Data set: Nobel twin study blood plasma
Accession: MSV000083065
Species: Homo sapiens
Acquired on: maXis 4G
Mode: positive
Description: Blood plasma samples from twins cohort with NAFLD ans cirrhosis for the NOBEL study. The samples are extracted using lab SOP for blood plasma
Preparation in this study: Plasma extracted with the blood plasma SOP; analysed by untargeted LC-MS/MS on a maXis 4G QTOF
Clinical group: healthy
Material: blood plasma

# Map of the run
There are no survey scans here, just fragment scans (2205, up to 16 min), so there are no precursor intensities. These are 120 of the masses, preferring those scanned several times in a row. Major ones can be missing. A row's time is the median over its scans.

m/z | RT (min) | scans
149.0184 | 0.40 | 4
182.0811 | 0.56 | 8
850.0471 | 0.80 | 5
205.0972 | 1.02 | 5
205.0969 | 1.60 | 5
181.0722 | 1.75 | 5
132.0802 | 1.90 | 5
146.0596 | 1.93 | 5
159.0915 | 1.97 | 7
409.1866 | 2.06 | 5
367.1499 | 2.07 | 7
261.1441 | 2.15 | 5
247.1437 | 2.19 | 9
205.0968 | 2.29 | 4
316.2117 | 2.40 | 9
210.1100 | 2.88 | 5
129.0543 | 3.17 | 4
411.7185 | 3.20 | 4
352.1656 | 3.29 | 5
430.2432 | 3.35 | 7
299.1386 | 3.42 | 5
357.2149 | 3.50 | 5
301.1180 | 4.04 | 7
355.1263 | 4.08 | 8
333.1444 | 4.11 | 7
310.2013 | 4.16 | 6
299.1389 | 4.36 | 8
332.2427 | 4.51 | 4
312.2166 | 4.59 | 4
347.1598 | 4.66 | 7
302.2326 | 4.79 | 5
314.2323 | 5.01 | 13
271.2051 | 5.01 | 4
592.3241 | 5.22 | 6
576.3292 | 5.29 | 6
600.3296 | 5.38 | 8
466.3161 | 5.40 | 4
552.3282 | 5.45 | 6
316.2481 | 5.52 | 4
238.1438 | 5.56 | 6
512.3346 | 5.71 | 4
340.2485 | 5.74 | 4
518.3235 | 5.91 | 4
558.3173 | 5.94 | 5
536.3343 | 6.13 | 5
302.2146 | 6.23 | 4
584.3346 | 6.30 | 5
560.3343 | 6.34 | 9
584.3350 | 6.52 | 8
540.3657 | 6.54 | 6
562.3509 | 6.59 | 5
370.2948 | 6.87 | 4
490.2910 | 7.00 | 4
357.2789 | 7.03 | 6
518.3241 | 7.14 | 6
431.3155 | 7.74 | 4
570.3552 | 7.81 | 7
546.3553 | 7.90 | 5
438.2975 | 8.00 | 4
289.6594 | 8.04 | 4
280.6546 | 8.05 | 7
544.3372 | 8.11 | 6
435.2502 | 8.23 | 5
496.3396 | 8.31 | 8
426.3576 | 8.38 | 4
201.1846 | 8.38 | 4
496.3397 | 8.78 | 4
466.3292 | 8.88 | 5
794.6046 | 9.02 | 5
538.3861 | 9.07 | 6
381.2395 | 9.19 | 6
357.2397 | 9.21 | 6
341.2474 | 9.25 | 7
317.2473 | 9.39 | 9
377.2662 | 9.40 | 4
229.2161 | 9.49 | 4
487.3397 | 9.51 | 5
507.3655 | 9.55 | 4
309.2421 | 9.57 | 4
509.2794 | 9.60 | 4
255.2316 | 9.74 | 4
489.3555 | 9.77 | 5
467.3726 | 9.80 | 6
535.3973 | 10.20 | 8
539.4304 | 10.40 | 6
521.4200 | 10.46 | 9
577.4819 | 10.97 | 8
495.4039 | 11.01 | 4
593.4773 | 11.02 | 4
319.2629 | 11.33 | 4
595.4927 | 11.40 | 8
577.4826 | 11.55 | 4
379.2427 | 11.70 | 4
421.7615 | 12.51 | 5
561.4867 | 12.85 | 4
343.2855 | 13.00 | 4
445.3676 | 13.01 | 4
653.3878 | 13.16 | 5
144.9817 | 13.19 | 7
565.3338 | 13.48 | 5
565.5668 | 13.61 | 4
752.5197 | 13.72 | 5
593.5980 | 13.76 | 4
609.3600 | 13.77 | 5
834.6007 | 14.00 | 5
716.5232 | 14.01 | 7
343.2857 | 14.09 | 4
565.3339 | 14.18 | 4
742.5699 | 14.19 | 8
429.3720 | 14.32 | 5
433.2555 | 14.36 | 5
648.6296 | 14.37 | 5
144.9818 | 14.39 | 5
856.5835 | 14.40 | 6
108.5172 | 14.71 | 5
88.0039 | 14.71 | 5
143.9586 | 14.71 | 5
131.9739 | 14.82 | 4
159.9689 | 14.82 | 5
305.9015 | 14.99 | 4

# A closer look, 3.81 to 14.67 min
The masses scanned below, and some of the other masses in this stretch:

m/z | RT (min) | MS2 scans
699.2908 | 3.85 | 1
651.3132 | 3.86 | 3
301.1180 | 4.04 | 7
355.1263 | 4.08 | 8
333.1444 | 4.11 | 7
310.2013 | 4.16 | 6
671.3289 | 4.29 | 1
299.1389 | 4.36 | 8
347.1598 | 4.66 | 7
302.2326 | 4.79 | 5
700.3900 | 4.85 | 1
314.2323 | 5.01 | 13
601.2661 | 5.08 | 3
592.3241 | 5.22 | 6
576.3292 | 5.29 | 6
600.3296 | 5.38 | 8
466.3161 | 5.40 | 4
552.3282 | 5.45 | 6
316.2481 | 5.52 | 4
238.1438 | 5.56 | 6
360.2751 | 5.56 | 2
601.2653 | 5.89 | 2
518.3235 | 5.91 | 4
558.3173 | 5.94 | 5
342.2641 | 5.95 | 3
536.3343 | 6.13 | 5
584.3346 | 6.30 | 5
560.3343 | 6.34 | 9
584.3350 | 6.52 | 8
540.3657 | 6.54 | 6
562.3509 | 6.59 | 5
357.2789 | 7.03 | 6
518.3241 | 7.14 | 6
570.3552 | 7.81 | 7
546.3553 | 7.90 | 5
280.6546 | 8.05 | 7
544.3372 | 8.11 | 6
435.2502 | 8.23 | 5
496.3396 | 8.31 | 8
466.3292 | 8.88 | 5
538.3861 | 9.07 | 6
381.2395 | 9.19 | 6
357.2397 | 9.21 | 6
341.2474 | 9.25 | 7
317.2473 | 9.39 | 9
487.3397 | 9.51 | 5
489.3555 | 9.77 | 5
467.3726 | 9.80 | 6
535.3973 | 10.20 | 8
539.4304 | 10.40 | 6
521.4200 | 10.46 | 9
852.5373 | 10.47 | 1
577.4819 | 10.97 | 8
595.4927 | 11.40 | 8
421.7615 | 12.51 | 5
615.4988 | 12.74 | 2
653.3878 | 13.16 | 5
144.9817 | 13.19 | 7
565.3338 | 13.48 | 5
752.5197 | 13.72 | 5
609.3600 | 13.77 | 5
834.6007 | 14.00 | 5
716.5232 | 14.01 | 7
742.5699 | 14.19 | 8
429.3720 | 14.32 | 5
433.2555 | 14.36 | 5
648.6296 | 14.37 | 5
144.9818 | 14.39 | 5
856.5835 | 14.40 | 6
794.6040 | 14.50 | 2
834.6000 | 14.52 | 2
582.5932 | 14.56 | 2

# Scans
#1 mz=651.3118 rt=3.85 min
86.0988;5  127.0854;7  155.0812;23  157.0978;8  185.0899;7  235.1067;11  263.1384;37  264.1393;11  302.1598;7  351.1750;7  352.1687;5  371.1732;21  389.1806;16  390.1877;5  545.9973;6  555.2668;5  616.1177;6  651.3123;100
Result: Ion formula probably C33H43N6O8+. This scan alone may not settle the call.
Peak assignments:
  127.0854 = C6H11N2O+
  155.0812 = C7H11N2O2+
  185.0899 = C6H11N5O2+•
  235.1067 = C12H15N2O3+
  263.1384 = C14H19N2O3+
  371.1732 = C24H23N2O2+
  389.1806 = C19H25N4O5+
  390.1877 = C19H26N4O5+•
  651.3123 = C33H43N6O8+ (precursor)

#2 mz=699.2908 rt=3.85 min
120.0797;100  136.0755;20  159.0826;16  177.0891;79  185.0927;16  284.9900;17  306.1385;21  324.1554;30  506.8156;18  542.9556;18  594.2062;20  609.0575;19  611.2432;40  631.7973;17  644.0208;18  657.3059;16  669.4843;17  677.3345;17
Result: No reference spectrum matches. Formula: undetermined. Small ions: 136.0755 C8H10NO+, 120.0797 C8H10N+. Possible markers: 136.0755 (tyrosine immonium), 120.0797 (phenylalanine immonium).

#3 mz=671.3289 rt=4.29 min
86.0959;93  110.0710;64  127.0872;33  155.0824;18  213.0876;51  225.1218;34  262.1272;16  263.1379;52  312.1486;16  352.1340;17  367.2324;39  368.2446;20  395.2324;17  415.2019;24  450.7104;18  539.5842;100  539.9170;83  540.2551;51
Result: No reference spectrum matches. Formula: undetermined. Small ions: 110.0710 C5H8N3+, 86.0959 C5H12N+. Possible markers: 110.0710 (histidine immonium), 86.0959 (leucine or isoleucine immonium).

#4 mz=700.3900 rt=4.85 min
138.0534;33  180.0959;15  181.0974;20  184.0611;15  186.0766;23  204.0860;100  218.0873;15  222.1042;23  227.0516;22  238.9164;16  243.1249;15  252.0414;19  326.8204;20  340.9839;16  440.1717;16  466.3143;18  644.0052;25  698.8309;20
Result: Ion formula C35H58NO13+; adduct and structure open. This scan alone may not settle the call.

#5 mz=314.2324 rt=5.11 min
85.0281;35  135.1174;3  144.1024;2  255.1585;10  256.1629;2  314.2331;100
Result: Fragments are those of a acylcarnitine. Mass fits CAR 10:1, C17H31NO4, as [M+H]+.
Peak assignments:
  85.0281 = C4H5O2+
  144.1024 = C7H14NO2+ loss of C10H18O2
  255.1585 = C14H23O4+ loss of C3H9N
  314.2331 = C17H32NO4+ (precursor)

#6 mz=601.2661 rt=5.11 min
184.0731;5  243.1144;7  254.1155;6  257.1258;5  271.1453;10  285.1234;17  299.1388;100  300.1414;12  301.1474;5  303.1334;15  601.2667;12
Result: Ion formula C33H37N4O7+; adduct and structure open.
Peak assignments:
  285.1234 = C16H17N2O3+
  299.1388 = C17H19N2O3+
  303.1334 = C16H19N2O4+
  601.2667 = C33H37N4O7+ (precursor)

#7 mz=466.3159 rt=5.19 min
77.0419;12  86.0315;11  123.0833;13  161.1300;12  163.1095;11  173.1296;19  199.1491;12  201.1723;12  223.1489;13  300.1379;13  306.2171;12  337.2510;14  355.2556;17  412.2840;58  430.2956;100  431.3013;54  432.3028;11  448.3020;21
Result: Ion formula C26H44NO6+; adduct and structure open. Class: Steroids and steroid derivatives.
Peak assignments:
  306.2171 = C19H30O3+•
  337.2510 = C24H33O+
  412.2840 = C26H38NO3+ loss of 3 H2O
  430.2956 = C26H40NO4+ loss of 2 H2O
  431.3013 = C26H41NO4+•
Ranked candidates for C26H43NO6 [M+H]+:
  CC(CCC(=O)NCC(=O)O)C1CCC2C3(O)CCC4CC(O)CCC4(C)C3CC(O)C12C: 0.05
  glycohyocholic acid, CC(CCC(=O)NCC(=O)O)C1CCC2C3C(O)C(O)C4CC(O)CCC4(C)C3CCC12C: 0.03
  CC(CCC(=O)NCC(=O)O)C1CCC2C3CC(O)C4CC(O)CCC4(C)C3CC(O)C12C: 0.03
  other: 0.89

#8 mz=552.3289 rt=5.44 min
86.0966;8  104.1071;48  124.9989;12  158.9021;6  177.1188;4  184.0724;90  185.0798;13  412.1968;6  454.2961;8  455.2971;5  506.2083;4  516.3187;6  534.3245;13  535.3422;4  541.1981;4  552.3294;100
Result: Ion formula C26H51NO9P+; adduct and structure open.
Peak assignments:
  86.0966 = C5H12N+
  104.1071 = C5H14NO+
  124.9989 = C2H6O4P+
  185.0798 = C9H13O4+
  552.3294 = C26H51NO9P+ (precursor)

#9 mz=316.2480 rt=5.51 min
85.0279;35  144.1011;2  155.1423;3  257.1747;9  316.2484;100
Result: Fragments are those of a acylcarnitine. Mass fits CAR 10:0, C17H33NO4, as [M+H]+.
Peak assignments:
  85.0279 = C4H5O2+
  144.1011 = C7H14NO2+ loss of C10H20O2
  155.1423 = C10H19O+ loss of C7H15NO3
  257.1747 = C14H25O4+ loss of C3H9N
  316.2484 = C17H34NO4+ (precursor)

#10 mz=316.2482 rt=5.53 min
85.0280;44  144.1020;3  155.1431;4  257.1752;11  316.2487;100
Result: Lipid: CAR 10:0 (C17H33NO4, [M+H]+).
Peak assignments:
  85.0280 = C4H5O2+
  144.1020 = C7H14NO2+ loss of C10H20O2
  155.1431 = C10H19O+ loss of C7H15NO3
  316.2487 = C17H34NO4+ (precursor)

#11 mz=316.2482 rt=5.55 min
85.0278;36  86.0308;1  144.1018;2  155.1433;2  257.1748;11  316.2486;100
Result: Level 3: CAR 10:0 | C17H33NO4 | [M+H]+.
Peak assignments:
  85.0278 = C4H5O2+
  144.1018 = C7H14NO2+ loss of C10H20O2
  155.1433 = C10H19O+ loss of C7H15NO3
  257.1748 = C14H25O4+ loss of C3H9N
  316.2486 = C17H34NO4+ (precursor)

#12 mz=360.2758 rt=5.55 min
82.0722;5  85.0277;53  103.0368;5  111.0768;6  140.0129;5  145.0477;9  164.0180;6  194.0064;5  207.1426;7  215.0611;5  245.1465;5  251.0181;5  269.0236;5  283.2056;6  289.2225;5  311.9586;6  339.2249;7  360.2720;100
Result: acylcarnitine; CAR 12:0;O; C19H37NO5; [M+H]+. Only the carbons, unsaturation and extra oxygens of the chain are known.
Peak assignments:
  85.0277 = C4H5O2+
  360.2720 = C19H38NO5+ (precursor)

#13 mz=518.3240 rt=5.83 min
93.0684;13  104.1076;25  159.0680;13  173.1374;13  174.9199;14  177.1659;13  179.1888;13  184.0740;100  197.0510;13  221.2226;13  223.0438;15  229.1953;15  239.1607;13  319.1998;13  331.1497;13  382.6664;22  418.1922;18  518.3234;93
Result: lysophosphatidylcholine; LPC 18:3; C26H48NO7P; [M+H]+.
Peak assignments:
  104.1076 = C5H14NO+
  159.0680 = C10H9NO+•
  229.1953 = C17H25+
  518.3234 = C26H49NO7P+ (precursor)

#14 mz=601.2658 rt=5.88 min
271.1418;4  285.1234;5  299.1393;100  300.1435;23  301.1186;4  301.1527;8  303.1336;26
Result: Ion formula C33H37N4O7+; adduct and structure open. Class: Tetrapyrroles and derivatives.
Peak assignments:
  285.1234 = C16H17N2O3+
  299.1393 = C17H19N2O3+
  301.1186 = C16H17N2O4+
  301.1527 = C17H21N2O3+
  303.1336 = C16H19N2O4+

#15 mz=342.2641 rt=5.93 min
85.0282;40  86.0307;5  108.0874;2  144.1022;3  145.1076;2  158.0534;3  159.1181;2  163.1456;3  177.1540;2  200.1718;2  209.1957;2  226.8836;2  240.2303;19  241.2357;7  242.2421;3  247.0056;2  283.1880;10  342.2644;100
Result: CAR 12:1, C19H35NO4, [M+H]+; acylcarnitine by its class-specific fragments.
Peak assignments:
  85.0282 = C4H5O2+
  144.1022 = C7H14NO2+ loss of C12H22O2
  240.2303 = C15H30NO+ loss of C4H6O3
  342.2644 = C19H36NO4+ (precursor)

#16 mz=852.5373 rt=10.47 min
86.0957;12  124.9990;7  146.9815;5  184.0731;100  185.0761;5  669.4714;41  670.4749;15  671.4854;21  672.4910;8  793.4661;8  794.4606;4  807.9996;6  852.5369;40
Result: Ion formula probably C44H80NNaO11P+. Another ion of the same compound would help confirm this.
Peak assignments:
  86.0957 = C5H12N+
  146.9815 = C2H5NaO4P+
  669.4714 = C41H65O7+
  852.5369 = C44H80NNaO11P+ (precursor)

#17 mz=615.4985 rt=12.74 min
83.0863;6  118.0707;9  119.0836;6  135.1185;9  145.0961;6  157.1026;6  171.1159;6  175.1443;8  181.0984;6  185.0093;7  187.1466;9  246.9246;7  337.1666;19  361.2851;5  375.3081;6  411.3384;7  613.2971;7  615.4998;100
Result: Ion formula C39H67O5+; adduct and structure open. This scan alone may not settle the call.

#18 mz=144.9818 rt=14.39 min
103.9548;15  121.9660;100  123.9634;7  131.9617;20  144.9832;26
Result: Reads as inorganic or metal-containing ion.

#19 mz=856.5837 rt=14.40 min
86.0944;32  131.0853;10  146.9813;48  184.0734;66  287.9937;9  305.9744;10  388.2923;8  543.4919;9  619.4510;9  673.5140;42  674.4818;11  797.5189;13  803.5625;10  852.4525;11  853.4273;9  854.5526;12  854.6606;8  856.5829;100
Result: Tentatively the lipid PC 42:8;O (C50H84NO9P, [M+H-H2O]+).

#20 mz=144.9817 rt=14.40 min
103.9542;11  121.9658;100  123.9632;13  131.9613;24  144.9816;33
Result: Reads as inorganic or metal-containing ion.

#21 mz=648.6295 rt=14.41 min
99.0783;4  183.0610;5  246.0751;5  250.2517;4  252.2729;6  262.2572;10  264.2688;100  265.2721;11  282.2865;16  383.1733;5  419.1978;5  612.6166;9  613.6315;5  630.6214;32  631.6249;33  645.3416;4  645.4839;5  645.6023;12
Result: Probably Cer 42:2;O2, C42H81NO3, as [M+H]+.
Peak assignments:
  250.2517 = C17H32N+
  264.2688 = C18H34N+

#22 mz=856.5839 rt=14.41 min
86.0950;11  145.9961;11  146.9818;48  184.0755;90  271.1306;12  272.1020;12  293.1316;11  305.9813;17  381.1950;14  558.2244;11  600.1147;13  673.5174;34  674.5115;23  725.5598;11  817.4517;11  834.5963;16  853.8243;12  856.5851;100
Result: Ion formula probably C50H83NO8P+. Class: Glycerophospholipids.
Peak assignments:
  271.1306 = C10H24O6P+
  293.1316 = C23H17+
  725.5598 = C46H78O4P+ loss of C4H5NO4
  856.5851 = C50H83NO8P+ (precursor)

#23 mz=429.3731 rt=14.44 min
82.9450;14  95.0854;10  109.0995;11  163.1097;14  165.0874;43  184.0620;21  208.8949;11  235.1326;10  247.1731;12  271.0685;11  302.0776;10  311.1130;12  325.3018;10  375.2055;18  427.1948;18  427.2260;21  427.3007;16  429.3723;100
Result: Ion formula C29H49O2+; adduct and structure open. This scan alone may not settle the call. Much of the strong signal is not assigned to this ion.

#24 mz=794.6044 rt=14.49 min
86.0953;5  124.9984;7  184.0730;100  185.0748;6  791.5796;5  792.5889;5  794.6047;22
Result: Ion formula probably C46H85NO7P+. Class: Glycerophospholipids.
Peak assignments:
  86.0953 = C5H12N+
  794.6047 = C46H85NO7P+ (precursor)

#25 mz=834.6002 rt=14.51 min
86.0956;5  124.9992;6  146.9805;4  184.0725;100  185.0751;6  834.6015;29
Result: Ion formula probably C46H86NNaO8P+. Another ion of the same compound would help confirm this.
Peak assignments:
  86.0956 = C5H12N+
  146.9805 = C2H5NaO4P+
  834.6015 = C46H86NNaO8P+ (precursor)

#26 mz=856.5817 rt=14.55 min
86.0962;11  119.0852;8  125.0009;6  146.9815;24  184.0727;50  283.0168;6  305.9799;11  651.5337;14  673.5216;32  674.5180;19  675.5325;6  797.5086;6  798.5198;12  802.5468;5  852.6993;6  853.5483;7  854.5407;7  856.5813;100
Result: Ion formula probably C48H84NNaO8P+. Class: Glycerophospholipids.
Peak assignments:
  86.0962 = C5H12N+
  119.0852 = C9H11+
  146.9815 = C2H5NaO4P+
  651.5337 = C43H71O4+
  797.5086 = C45H75NaO8P+ loss of C3H9N
  856.5813 = C48H84NNaO8P+ (precursor)

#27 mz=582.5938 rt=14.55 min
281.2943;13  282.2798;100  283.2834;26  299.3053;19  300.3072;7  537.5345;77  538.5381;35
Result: Ion formula probably C36H76N3O2+.

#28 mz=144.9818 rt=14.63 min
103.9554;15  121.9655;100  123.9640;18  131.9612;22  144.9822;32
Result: Reads as inorganic or metal-containing ion.

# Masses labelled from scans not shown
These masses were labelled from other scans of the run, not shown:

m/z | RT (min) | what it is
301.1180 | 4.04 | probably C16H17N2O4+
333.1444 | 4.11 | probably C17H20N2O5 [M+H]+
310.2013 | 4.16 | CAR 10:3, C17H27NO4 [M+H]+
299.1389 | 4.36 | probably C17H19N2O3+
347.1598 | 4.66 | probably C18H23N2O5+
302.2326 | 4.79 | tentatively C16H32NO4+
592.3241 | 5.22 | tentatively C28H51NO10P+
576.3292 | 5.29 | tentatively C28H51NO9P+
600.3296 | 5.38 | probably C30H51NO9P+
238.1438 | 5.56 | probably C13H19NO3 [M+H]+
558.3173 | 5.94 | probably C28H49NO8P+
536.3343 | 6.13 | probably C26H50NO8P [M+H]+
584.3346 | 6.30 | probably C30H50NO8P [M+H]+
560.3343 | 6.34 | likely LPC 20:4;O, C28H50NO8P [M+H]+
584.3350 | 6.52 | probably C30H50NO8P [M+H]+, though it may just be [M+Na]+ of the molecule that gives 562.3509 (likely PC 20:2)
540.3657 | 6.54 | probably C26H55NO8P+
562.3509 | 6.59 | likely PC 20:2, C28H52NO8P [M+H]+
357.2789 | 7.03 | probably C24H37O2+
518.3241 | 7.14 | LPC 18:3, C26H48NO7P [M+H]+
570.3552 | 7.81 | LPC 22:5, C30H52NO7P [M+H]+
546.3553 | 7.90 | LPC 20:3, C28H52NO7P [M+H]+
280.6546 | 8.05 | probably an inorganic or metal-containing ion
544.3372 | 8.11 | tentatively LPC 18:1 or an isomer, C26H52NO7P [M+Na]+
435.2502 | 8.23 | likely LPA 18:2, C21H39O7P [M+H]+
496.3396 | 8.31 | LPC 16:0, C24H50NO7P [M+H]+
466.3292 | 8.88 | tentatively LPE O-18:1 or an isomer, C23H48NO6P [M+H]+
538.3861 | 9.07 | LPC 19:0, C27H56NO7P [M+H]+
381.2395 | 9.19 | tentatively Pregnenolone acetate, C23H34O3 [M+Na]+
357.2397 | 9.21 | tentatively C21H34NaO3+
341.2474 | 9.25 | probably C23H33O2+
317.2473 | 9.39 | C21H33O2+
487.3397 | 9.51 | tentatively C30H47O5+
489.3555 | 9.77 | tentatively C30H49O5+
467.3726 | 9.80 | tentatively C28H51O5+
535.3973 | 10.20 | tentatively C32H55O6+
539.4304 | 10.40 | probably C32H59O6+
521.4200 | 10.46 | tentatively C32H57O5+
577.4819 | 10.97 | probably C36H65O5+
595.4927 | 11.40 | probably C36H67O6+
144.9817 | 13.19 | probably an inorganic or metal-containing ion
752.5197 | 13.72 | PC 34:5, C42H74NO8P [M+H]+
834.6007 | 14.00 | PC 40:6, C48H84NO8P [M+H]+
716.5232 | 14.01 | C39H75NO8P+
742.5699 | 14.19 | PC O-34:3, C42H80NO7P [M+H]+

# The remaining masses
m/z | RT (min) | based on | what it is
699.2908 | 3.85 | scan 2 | no label
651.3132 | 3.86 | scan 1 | tentatively C33H43N6O8+
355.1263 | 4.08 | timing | probably [M+Na]+ of the molecule that gives 333.1444 (C17H20N2O5)
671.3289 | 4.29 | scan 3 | no label
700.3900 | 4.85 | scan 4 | probably C35H58NO13+
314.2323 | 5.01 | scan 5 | CAR 10:1, C17H31NO4 [M+H]+
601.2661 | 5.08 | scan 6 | C33H37N4O7+
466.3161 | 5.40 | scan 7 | C26H44NO6+
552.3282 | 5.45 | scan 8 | C26H51NO9P+
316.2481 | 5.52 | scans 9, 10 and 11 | CAR 10:0, C17H33NO4 [M+H]+
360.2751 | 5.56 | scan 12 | CAR 12:0;O, C19H37NO5 [M+H]+
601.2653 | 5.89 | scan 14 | C33H37N4O7+
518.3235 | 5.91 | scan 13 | LPC 18:3, C26H48NO7P [M+H]+
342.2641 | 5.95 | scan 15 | CAR 12:1, C19H35NO4 [M+H]+
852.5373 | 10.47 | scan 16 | tentatively C44H80NNaO11P+
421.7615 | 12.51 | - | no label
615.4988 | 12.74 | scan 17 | probably C39H67O5+
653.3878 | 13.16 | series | likely a PEG-type polymer or detergent, one of a series 44.026 Da apart in neutral mass
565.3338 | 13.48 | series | likely a PEG-type polymer or detergent, one of a series 44.026 Da apart in neutral mass
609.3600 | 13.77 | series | likely a PEG-type polymer or detergent, one of a series 44.026 Da apart in neutral mass
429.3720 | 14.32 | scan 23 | probably C29H49O2+ (the spectrum may be mixed)
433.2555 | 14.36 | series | likely a PEG-type polymer or detergent, one of a series 44.026 Da apart in neutral mass
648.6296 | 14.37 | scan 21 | likely Cer 42:2;O2, C42H81NO3 [M+H]+
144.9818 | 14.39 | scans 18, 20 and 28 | probably an inorganic or metal-containing ion
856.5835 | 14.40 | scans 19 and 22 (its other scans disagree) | tentatively PC 42:8;O, C50H84NO9P [M+H-H2O]+
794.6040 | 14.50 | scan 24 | tentatively C46H85NO7P+
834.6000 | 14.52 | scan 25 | tentatively C46H86NNaO8P+
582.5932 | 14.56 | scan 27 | tentatively C36H76N3O2+

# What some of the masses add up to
- At 4.11 min, 2 masses probably come from one molecule, C17H20N2O5: 333.1444 [M+H]+ and 355.1263 [M+Na]+.